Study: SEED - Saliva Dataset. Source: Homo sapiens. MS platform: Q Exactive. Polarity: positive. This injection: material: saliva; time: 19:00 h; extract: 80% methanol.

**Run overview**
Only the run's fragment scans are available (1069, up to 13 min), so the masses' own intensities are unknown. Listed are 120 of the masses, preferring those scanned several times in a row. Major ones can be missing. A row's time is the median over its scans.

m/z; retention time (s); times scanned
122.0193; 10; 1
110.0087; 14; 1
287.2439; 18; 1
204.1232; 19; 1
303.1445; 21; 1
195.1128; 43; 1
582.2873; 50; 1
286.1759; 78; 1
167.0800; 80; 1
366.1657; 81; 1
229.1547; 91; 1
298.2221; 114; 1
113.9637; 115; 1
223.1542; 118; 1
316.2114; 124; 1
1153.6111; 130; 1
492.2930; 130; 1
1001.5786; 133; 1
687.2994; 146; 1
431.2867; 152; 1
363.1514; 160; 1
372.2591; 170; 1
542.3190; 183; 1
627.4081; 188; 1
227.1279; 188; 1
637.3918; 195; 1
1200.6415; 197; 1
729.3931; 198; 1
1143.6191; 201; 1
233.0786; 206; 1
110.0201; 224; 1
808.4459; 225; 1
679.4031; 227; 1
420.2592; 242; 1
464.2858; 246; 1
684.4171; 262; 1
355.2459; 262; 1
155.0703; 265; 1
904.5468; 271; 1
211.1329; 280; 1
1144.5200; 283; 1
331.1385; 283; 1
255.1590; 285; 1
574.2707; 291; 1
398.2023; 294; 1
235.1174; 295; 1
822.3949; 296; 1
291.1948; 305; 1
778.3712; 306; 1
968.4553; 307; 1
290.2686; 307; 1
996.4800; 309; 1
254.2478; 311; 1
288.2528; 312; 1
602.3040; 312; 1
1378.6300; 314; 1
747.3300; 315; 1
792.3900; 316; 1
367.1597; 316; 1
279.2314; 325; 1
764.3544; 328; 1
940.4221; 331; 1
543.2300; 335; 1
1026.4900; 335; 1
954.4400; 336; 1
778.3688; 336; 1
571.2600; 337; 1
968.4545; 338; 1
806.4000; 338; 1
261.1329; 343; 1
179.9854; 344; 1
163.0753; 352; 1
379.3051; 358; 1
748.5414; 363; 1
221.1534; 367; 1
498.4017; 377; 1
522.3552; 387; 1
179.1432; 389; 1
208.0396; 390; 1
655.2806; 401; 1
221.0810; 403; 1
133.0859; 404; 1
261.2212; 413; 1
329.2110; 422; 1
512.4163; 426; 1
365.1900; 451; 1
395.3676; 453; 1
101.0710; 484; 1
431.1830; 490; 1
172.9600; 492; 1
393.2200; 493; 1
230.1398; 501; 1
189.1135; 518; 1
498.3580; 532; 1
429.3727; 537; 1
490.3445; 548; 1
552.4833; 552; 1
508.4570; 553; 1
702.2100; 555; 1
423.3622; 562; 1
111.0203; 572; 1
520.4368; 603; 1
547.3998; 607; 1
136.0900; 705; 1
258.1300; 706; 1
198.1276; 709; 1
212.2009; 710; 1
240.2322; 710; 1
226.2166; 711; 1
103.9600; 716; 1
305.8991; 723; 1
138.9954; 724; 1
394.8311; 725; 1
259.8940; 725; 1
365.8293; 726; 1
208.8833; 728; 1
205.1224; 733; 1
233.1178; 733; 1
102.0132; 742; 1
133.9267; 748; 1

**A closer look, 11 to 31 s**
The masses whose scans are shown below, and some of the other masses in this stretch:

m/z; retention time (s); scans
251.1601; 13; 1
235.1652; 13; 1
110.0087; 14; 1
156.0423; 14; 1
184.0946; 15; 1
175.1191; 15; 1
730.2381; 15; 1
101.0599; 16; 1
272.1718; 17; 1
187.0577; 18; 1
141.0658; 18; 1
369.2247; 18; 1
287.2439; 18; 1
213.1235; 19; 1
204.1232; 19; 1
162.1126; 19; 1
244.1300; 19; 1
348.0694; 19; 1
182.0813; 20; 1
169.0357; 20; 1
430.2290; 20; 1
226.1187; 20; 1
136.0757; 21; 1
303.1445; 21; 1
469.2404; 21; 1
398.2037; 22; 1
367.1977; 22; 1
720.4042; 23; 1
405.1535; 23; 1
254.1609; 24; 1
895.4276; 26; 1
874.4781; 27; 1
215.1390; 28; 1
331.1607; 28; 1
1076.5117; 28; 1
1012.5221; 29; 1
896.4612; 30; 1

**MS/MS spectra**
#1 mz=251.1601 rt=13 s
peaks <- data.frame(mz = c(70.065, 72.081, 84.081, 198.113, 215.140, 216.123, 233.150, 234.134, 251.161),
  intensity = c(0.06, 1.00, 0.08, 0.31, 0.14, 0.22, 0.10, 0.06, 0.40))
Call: C10H23N2O5+; most likely C10H22N2O5 as [M+H]+. No structure assigned. Likely class: Organooxygen compounds.
Peak assignments: 70.065 = C4H8N+; 72.081 = C4H10N+; 84.081 = C5H10N+; 198.113 = C10H16NO3+ (2 H2O + NH3 lost); 215.140 = C10H19N2O3+ (2 H2O lost); 216.123 = C10H18NO4+ (H2O + NH3 lost); 233.150 = C10H21N2O4+ (H2O lost); 234.134 = C10H20NO5+ (NH3 lost); 251.161 = C10H23N2O5+ (precursor)
Ranked candidates for C10H22N2O5 [M+H]+: NCCCCNCC(=O)C(O)C(O)C(O)CO (in silico), p=0.05; NCCCCNC1C(O)OC(CO)C(O)C1O (in silico), p=0.04; NCCCCNCC1(O)OC(CO)C(O)C1O (in silico), p=0.04; NCCCCNC(C=O)C(O)C(O)C(O)CO (in silico), p=0.03; other, p=0.84

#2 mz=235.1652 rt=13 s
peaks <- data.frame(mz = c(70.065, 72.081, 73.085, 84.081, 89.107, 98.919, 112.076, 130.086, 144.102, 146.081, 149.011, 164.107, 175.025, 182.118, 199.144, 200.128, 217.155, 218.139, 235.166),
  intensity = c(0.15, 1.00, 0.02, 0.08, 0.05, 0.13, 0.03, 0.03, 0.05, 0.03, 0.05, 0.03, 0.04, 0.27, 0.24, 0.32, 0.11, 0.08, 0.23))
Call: C10H23N2O4+; most likely C10H22N2O4 as [M+H]+. No structure assigned. Likely class: Organooxygen compounds.
Peak assignments: 70.065 = C4H8N+; 72.081 = C4H10N+; 84.081 = C5H10N+; 89.107 = C4H13N2+; 144.102 = C7H14NO2+ (C3H9NO2 lost); 182.118 = C10H16NO2+ (2 H2O + NH3 lost); 199.144 = C10H19N2O2+ (2 H2O lost); 200.128 = C10H18NO3+ (H2O + NH3 lost); 217.155 = C10H21N2O3+ (H2O lost); 218.139 = C10H20NO4+ (NH3 lost); 235.166 = C10H23N2O4+ (precursor)
Ranked candidates for C10H22N2O4 [M+H]+: CC(O)C(O)C(O)C(=O)CNCCCCN (in silico), p=0.06; CC1OC(O)C(NCCCCN)C(O)C1O (in silico), p=0.06; CC1OC(NCCCCN)C(O)C(O)C1O (in silico), p=0.03; other, p=0.85

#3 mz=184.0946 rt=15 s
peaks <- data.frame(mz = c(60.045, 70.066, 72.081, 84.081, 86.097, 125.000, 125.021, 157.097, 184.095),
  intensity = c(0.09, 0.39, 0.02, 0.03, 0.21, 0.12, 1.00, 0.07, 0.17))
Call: C7H15NNaO3+; most likely C7H15NO3 as [M+Na]+. No structure assigned.
Peak assignments: 60.045 = C2H6NO+; 70.066 = C4H8N+; 86.097 = C5H12N+ (C2H3NaO3 lost); 125.021 = C4H6NaO3+ (C3H9N lost); 184.095 = C7H15NNaO3+ (precursor)
Ranked candidates for C7H16NO3 [M+Na]+: Carnitine, C[N+](C)(C)CC(O)CC(=O)O, p=0.16; other, p=0.84

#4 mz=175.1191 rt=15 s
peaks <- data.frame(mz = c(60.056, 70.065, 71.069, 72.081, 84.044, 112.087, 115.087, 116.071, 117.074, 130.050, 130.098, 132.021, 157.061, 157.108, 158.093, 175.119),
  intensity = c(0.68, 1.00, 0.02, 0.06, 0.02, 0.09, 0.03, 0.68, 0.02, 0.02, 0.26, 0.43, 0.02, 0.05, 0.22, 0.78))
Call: C6H14N4O2, seen as [M+H]+. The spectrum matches Arginine, N=C(N)NCCCC(N)C(=O)O (MSI level 2). Belongs to Organic acids and derivatives > Carboxylic acids and derivatives.
Peak assignments: 70.065 = C4H8N+; 72.081 = C4H10N+; 112.087 = C5H10N3+ (CH5NO2 lost); 115.087 = C5H11N2O+ (CH4N2O lost); 116.071 = C5H10NO2+ (piece *CCCC(N)C(=O)O); 130.098 = C5H12N3O+ (CH3NO lost); 157.108 = C6H13N4O+ (H2O lost); 158.093 = C6H12N3O2+ (NH3 lost); 175.119 = C6H15N4O2+ (precursor)

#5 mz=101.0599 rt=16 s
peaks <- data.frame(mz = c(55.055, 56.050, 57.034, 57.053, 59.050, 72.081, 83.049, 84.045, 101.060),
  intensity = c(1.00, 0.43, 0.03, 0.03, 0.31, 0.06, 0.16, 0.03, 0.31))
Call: C5H9O2+; most likely C5H8O2 as [M+H]+. No structure assigned.
Peak assignments: 55.055 = C4H7+ (CH2O2 lost); 59.050 = C3H7O+ (C2H2O lost); 83.049 = C5H7O+ (H2O lost); 101.060 = C5H9O2+ (precursor)
Ranked candidates for C5H8O2 [M+H]+: 5-valerolactone, O=C1CCCCO1, p=0.49; 4-pentenoic acid, C=CCCC(=O)O, p=0.05; Gamma-Valerolactone, CC1CCC(=O)O1, p=0.05; Glutaraldehyde, O=CCCCC=O, p=0.03; other, p=0.38

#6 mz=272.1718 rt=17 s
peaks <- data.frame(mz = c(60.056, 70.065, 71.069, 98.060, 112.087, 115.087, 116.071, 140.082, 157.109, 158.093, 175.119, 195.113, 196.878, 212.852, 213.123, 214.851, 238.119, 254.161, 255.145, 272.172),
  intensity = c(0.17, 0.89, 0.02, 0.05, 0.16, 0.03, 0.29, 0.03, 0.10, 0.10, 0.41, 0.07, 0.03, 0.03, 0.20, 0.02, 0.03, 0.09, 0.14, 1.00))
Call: C11H22N5O3+; most likely C11H21N5O3 as [M+H]+. No structure assigned. Likely class: Carboxylic acids and derivatives.
Peak assignments: 70.065 = C4H8N+; 98.060 = C5H8NO+; 112.087 = C5H10N3+; 116.071 = C5H10NO2+; 157.109 = C6H13N4O+; 158.093 = C6H12N3O2+; 175.119 = C6H15N4O2+ (C5H7NO lost); 195.113 = C10H15N2O2+ (CH7N3O lost); 213.123 = C10H17N2O3+ (CH5N3 lost); 254.161 = C11H20N5O2+ (H2O lost); 255.145 = C11H19N4O3+ (NH3 lost); 272.172 = C11H22N5O3+ (precursor)
Ranked candidates for C11H21N5O3 [M+H]+: NC(N)=NCCCC(N)C(=O)N1CCCC1C(=O)O, p=0.40; Prolylarginine, N=C(N)NCCCC(NC(=O)C1CCCN1)C(=O)O, p=0.07; other, p=0.53

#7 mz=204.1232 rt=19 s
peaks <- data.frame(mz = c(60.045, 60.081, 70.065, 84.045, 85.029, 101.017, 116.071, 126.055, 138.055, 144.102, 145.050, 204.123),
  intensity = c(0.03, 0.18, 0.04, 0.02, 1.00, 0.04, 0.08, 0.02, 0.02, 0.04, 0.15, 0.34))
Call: Composition C9H18NO4+; not identified further. Likely class: Carboxylic acids and derivatives.
Peak assignments: 60.081 = C3H10N+; 85.029 = C4H5O2+; 116.071 = C5H10NO2+ (C4H8O2 lost); 145.050 = C6H9O4+ (C3H9N lost); 204.123 = C9H18NO4+ (precursor)

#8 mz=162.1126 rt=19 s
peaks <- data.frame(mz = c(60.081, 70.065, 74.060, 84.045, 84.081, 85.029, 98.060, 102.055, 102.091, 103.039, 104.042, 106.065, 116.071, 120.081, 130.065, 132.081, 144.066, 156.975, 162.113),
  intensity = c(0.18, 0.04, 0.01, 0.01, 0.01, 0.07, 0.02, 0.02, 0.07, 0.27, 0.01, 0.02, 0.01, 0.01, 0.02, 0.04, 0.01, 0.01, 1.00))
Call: Comes out with scan 3, and together they fit one molecule, C7H15NO3, as [M+Na]+ there and [M+H]+ here. That would make the ion C7H16NO3+.
Peak assignments: 60.081 = C3H10N+; 70.065 = C4H8N+ (C3H8O3 lost); 84.081 = C5H10N+ (C2H6O3 lost); 85.029 = C4H5O2+; 98.060 = C5H8NO+; 102.055 = C4H8NO2+ (C3H8O lost); 102.091 = C5H12NO+ (C2H4O2 lost); 103.039 = C4H7O3+ (C3H9N lost); 162.113 = C7H16NO3+ (precursor)

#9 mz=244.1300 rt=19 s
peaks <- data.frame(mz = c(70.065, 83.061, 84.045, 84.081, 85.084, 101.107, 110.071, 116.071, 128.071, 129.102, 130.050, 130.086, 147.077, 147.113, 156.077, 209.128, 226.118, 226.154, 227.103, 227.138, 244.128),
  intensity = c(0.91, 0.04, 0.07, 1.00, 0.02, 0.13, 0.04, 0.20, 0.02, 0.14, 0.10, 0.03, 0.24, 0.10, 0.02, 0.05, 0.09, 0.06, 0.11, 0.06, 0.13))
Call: Likely Pro-Gln, NC(=O)CCC(NC(=O)C1CCCN1)C(=O)O or a close isomer (C10H17N3O4, [M+H]+). Likely class: Carboxylic acids and derivatives.
Peak assignments: 70.065 = C4H8N+; 83.061 = C4H7N2+; 84.045 = C4H6NO+; 84.081 = C5H10N+; 101.107 = C5H13N2+; 110.071 = C5H8N3+; 116.071 = C5H10NO2+; 129.102 = C6H13N2O+; 130.050 = C5H8NO3+; 147.077 = C5H11N2O3+ (C5H7NO lost); 147.113 = C6H15N2O2+ (C4H3NO2 lost); 226.118 = C10H16N3O3+ (H2O lost); 227.103 = C10H15N2O4+ (NH3 lost); 244.128 = C10H18N3O4+ (precursor)

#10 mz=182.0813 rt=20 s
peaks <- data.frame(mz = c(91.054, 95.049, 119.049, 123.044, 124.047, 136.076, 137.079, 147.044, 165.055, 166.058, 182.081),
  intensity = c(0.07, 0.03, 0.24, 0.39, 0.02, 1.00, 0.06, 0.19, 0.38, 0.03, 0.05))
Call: Neutral formula C9H11NO3 ([M+H]+); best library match Tyrosine, SMILES NC(Cc1ccc(O)cc1)C(=O)O. Belongs to Organic acids and derivatives / Carboxylic acids and derivatives.
Peak assignments: 91.054 = C7H7+ (C2H5NO3 lost); 95.049 = C6H7O+ (C3H5NO2 lost); 119.049 = C8H7O+ (CH5NO2 lost); 123.044 = C7H7O2+ (C2H5NO lost); 136.076 = C8H10NO+ (CH2O2 lost); 147.044 = C9H7O2+ (H2O + NH3 lost); 165.055 = C9H9O3+ (NH3 lost); 182.081 = C9H12NO3+ (precursor)

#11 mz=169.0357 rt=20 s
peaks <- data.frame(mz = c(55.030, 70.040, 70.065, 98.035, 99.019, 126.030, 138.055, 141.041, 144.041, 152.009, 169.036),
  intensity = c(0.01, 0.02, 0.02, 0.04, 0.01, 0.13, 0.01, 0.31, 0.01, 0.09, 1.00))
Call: C5H4N4O3, seen as [M+H]+. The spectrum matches Uric acid, O=c1[nH]c(=O)c2[nH]c(=O)[nH]c2[nH]1 (MSI level 2). Compound class: Organoheterocyclic compounds > Imidazopyrimidines.
Peak assignments: 98.035 = C3H4N3O+ (C2HNO2 lost); 99.019 = C3H3N2O2+ (C2H2N2O lost); 126.030 = C4H4N3O2+ (HNCO lost); 141.041 = C4H5N4O2+ (CO lost); 169.036 = C5H5N4O3+ (precursor)

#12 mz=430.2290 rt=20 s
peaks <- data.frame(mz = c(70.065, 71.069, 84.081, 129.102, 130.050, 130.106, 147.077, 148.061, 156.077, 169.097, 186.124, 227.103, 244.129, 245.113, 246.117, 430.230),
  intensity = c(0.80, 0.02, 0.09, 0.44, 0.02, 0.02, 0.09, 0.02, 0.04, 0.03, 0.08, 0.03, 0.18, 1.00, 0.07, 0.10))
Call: C18H32N5O7+; most likely C18H31N5O7 as [M+H]+. No structure assigned. Likely class: Polypeptides.
Peak assignments: 70.065 = C4H8N+; 84.081 = C5H10N+; 129.102 = C6H13N2O+; 147.077 = C5H11N2O3+; 186.124 = C8H16N3O2+; 244.129 = C10H18N3O4+; 245.113 = C10H17N2O5+; 430.230 = C18H32N5O7+ (precursor)
Ranked candidates for C18H31N5O7 [M+H]+: NCCCCC(NC(=O)CN)C(=O)N1CCCC1C(=O)NC(CCC(=O)O)C(=O)O (in silico), p=0.19; other, p=0.81

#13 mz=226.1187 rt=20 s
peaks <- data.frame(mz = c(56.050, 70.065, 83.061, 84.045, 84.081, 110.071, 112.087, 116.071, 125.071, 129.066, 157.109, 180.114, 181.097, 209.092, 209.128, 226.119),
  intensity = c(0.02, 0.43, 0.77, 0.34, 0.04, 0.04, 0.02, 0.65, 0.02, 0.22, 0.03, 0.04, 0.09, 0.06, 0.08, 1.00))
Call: Appears at about the same time as scan 9, and together they fit one molecule, C10H17N3O4, as [M+H]+ there and [M+H-H2O]+ here. That would make the ion C10H16N3O3+.
Peak assignments: 70.065 = C4H8N+; 83.061 = C4H7N2+; 84.045 = C4H6NO+; 84.081 = C5H10N+; 110.071 = C5H8N3+; 116.071 = C5H10NO2+; 129.066 = C5H9N2O2+ (C5H7NO lost); 180.114 = C9H14N3O+ (CH2O2 lost); 181.097 = C9H13N2O2+ (CH3NO lost); 209.092 = C10H13N2O3+ (NH3 lost); 226.119 = C10H16N3O3+ (precursor)
Ranked candidates for C10H15N3O3 [M+H]+: NC1=NC(C(=O)N2CCCC2C(=O)O)CC1 (in silico), p=0.17; other, p=0.83

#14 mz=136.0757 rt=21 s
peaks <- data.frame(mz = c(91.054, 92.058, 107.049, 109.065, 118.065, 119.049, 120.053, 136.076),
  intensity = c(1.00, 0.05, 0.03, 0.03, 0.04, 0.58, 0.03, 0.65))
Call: Composition C8H10NO+; not identified further. May be an in-source fragment.
Peak assignments: 91.054 = C7H7+ (CH3NO lost); 118.065 = C8H8N+ (H2O lost); 119.049 = C8H7O+ (NH3 lost); 136.076 = C8H10NO+ (precursor)

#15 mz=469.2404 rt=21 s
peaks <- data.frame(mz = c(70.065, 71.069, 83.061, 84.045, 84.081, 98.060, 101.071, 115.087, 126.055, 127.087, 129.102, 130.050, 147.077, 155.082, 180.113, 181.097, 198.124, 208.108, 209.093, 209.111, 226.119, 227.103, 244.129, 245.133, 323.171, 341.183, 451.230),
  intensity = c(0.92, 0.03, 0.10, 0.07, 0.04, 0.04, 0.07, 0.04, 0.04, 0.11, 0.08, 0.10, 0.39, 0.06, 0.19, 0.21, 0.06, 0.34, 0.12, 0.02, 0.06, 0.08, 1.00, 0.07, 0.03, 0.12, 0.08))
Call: C20H33N6O7+; most likely C20H32N6O7 as [M+H]+. No structure assigned. Likely class: Polypeptides.
Peak assignments: 70.065 = C4H8N+; 83.061 = C4H7N2+; 84.045 = C4H6NO+; 98.060 = C5H8NO+; 101.071 = C4H9N2O+; 115.087 = C5H11N2O+; 127.087 = C6H11N2O+; 129.102 = C6H13N2O+; 130.050 = C5H8NO3+; 147.077 = C5H11N2O3+; 155.082 = C7H11N2O2+; 180.113 = C9H14N3O+; 181.097 = C9H13N2O2+; 198.124 = C9H16N3O2+; 208.108 = C10H14N3O2+; 209.093 = C10H13N2O3+; 226.119 = C10H16N3O3+; 227.103 = C10H15N2O4+; 244.129 = C10H18N3O4+; 341.183 = C15H25N4O5+; 451.230 = C20H31N6O6+ (H2O lost)
Ranked candidates for C20H32N6O7 [M+H]+: NC(=O)CCC(N)C(=O)N1CCCC1C(=O)N1CCCC1C(=O)NC(CCC(N)=O)C(=O)O (in silico), p=0.22; other, p=0.78

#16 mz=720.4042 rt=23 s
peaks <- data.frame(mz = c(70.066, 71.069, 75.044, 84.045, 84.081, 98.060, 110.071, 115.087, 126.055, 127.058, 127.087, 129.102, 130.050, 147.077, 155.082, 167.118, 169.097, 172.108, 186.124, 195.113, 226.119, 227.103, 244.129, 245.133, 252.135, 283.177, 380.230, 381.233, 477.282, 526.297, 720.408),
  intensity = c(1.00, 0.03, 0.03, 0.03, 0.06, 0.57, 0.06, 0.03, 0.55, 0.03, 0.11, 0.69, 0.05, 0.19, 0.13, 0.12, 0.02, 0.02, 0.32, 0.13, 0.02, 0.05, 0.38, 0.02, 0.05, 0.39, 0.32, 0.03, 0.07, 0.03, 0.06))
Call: C33H54N9O9+; most likely C33H53N9O9 as [M+H]+. No structure assigned. Likely class: Polypeptides.
Peak assignments: 70.066 = C4H8N+; 84.081 = C5H10N+; 98.060 = C5H8NO+; 110.071 = C5H8N3+; 126.055 = C6H8NO2+; 127.087 = C6H11N2O+; 129.102 = C6H13N2O+; 130.050 = C5H8NO3+; 147.077 = C5H11N2O3+; 155.082 = C7H11N2O2+; 167.118 = C9H15N2O+; 186.124 = C8H16N3O2+; 195.113 = C10H15N2O2+; 227.103 = C10H15N2O4+; 244.129 = C10H18N3O4+; 252.135 = C12H18N3O3+; 720.408 = C33H54N9O9+ (precursor)
Ranked candidates for C33H53N9O9 [M+H]+: NCCCCC(NC(=O)CNC(=O)C1CCCN1C(=O)C1CCCN1C(=O)C1CCCN1)C(=O)N1CCCC1C(=O)NC(CCC(N)=O)C(=O)O (in silico), p=0.19; other, p=0.81

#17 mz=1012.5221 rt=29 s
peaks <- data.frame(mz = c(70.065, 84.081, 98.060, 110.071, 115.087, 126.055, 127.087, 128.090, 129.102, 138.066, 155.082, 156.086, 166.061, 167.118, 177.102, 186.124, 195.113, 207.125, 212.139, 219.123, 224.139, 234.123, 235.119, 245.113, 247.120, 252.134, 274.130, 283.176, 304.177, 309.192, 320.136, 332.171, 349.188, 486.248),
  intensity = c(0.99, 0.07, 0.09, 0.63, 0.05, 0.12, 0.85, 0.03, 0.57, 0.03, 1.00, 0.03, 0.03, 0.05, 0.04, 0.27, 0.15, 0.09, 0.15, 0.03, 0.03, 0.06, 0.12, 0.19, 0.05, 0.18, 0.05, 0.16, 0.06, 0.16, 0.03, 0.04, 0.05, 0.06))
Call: Composition C46H70N13O13+; not identified further.
Peak assignments: 70.065 = C4H8N+; 84.081 = C5H10N+; 98.060 = C5H8NO+; 110.071 = C5H8N3+; 115.087 = C5H11N2O+; 126.055 = C6H8NO2+; 127.087 = C6H11N2O+; 129.102 = C6H13N2O+; 155.082 = C7H11N2O2+; 167.118 = C9H15N2O+; 177.102 = C10H13N2O+; 186.124 = C8H16N3O2+; 195.113 = C10H15N2O2+; 207.125 = C10H15N4O+; 212.139 = C10H18N3O2+; 235.119 = C11H15N4O2+; 245.113 = C10H17N2O5+; 252.134 = C12H18N3O3+; 274.130 = C13H16N5O2+; 304.177 = C15H22N5O2+

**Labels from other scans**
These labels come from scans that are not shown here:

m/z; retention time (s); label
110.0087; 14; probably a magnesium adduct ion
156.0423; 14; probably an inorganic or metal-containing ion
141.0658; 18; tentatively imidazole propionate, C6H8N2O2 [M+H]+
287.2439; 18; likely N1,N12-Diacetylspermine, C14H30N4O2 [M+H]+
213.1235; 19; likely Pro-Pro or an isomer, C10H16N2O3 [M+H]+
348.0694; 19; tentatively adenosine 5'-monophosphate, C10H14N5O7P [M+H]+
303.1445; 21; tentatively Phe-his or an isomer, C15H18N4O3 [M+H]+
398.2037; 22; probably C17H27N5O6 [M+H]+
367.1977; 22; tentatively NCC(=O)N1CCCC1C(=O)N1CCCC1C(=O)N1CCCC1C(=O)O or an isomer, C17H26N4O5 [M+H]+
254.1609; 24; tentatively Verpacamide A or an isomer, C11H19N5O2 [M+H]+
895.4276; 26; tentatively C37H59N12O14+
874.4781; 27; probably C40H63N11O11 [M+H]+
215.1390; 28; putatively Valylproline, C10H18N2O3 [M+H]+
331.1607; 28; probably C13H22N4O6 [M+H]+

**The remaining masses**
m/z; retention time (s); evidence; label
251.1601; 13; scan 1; probably C10H22N2O5 [M+H]+
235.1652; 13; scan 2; probably C10H22N2O4 [M+H]+
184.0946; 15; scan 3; probably C7H15NO3 [M+Na]+
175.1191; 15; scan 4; putatively Arginine, C6H14N4O2 [M+H]+
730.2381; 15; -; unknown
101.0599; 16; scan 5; probably C5H8O2 [M+H]+
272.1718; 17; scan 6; probably C11H21N5O3 [M+H]+
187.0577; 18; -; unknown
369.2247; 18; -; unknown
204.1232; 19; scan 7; C9H18NO4+
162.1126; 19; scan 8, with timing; probably [M+H]+ of the molecule that gives 184.0946 (C7H15NO3)
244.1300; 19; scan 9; likely Pro-Gln or an isomer, C10H17N3O4 [M+H]+
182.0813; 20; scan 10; putatively Tyrosine, C9H11NO3 [M+H]+
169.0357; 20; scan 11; putatively Uric acid, C5H4N4O3 [M+H]+
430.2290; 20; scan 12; probably C18H31N5O7 [M+H]+
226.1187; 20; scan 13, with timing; probably [M+H-H2O]+ of the molecule that gives 244.1300 (likely Pro-Gln or an isomer)
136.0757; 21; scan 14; C8H10NO+
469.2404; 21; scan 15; probably C20H32N6O7 [M+H]+
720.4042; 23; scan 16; probably C33H53N9O9 [M+H]+
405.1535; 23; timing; probably [M+K]+ of the molecule that gives 367.1977 (tentatively NCC(=O)N1CCCC1C(=O)N1CCCC1C(=O)N1CCCC1C(=O)O or an isomer)
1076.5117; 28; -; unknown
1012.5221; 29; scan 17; C46H70N13O13+
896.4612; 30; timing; probably [M+Na]+ of the molecule that gives 874.4781 (C40H63N11O11)

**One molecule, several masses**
- At 15 s, 2 masses probably come from one molecule, C7H15NO3: 184.0946 [M+Na]+ and 162.1126 [M+H]+.
- At 19 s, 2 masses probably come from one molecule, likely Pro-Gln or an isomer (C10H17N3O4): 244.1300 [M+H]+ and 226.1187 [M+H-H2O]+.
- At 22 s, 2 masses probably come from one molecule, tentatively NCC(=O)N1CCCC1C(=O)N1CCCC1C(=O)N1CCCC1C(=O)O or an isomer (C17H26N4O5): 367.1977 [M+H]+ and 405.1535 [M+K]+.
- At 27 s, 2 masses probably come from one molecule, C40H63N11O11: 874.4781 [M+H]+ and 896.4612 [M+Na]+.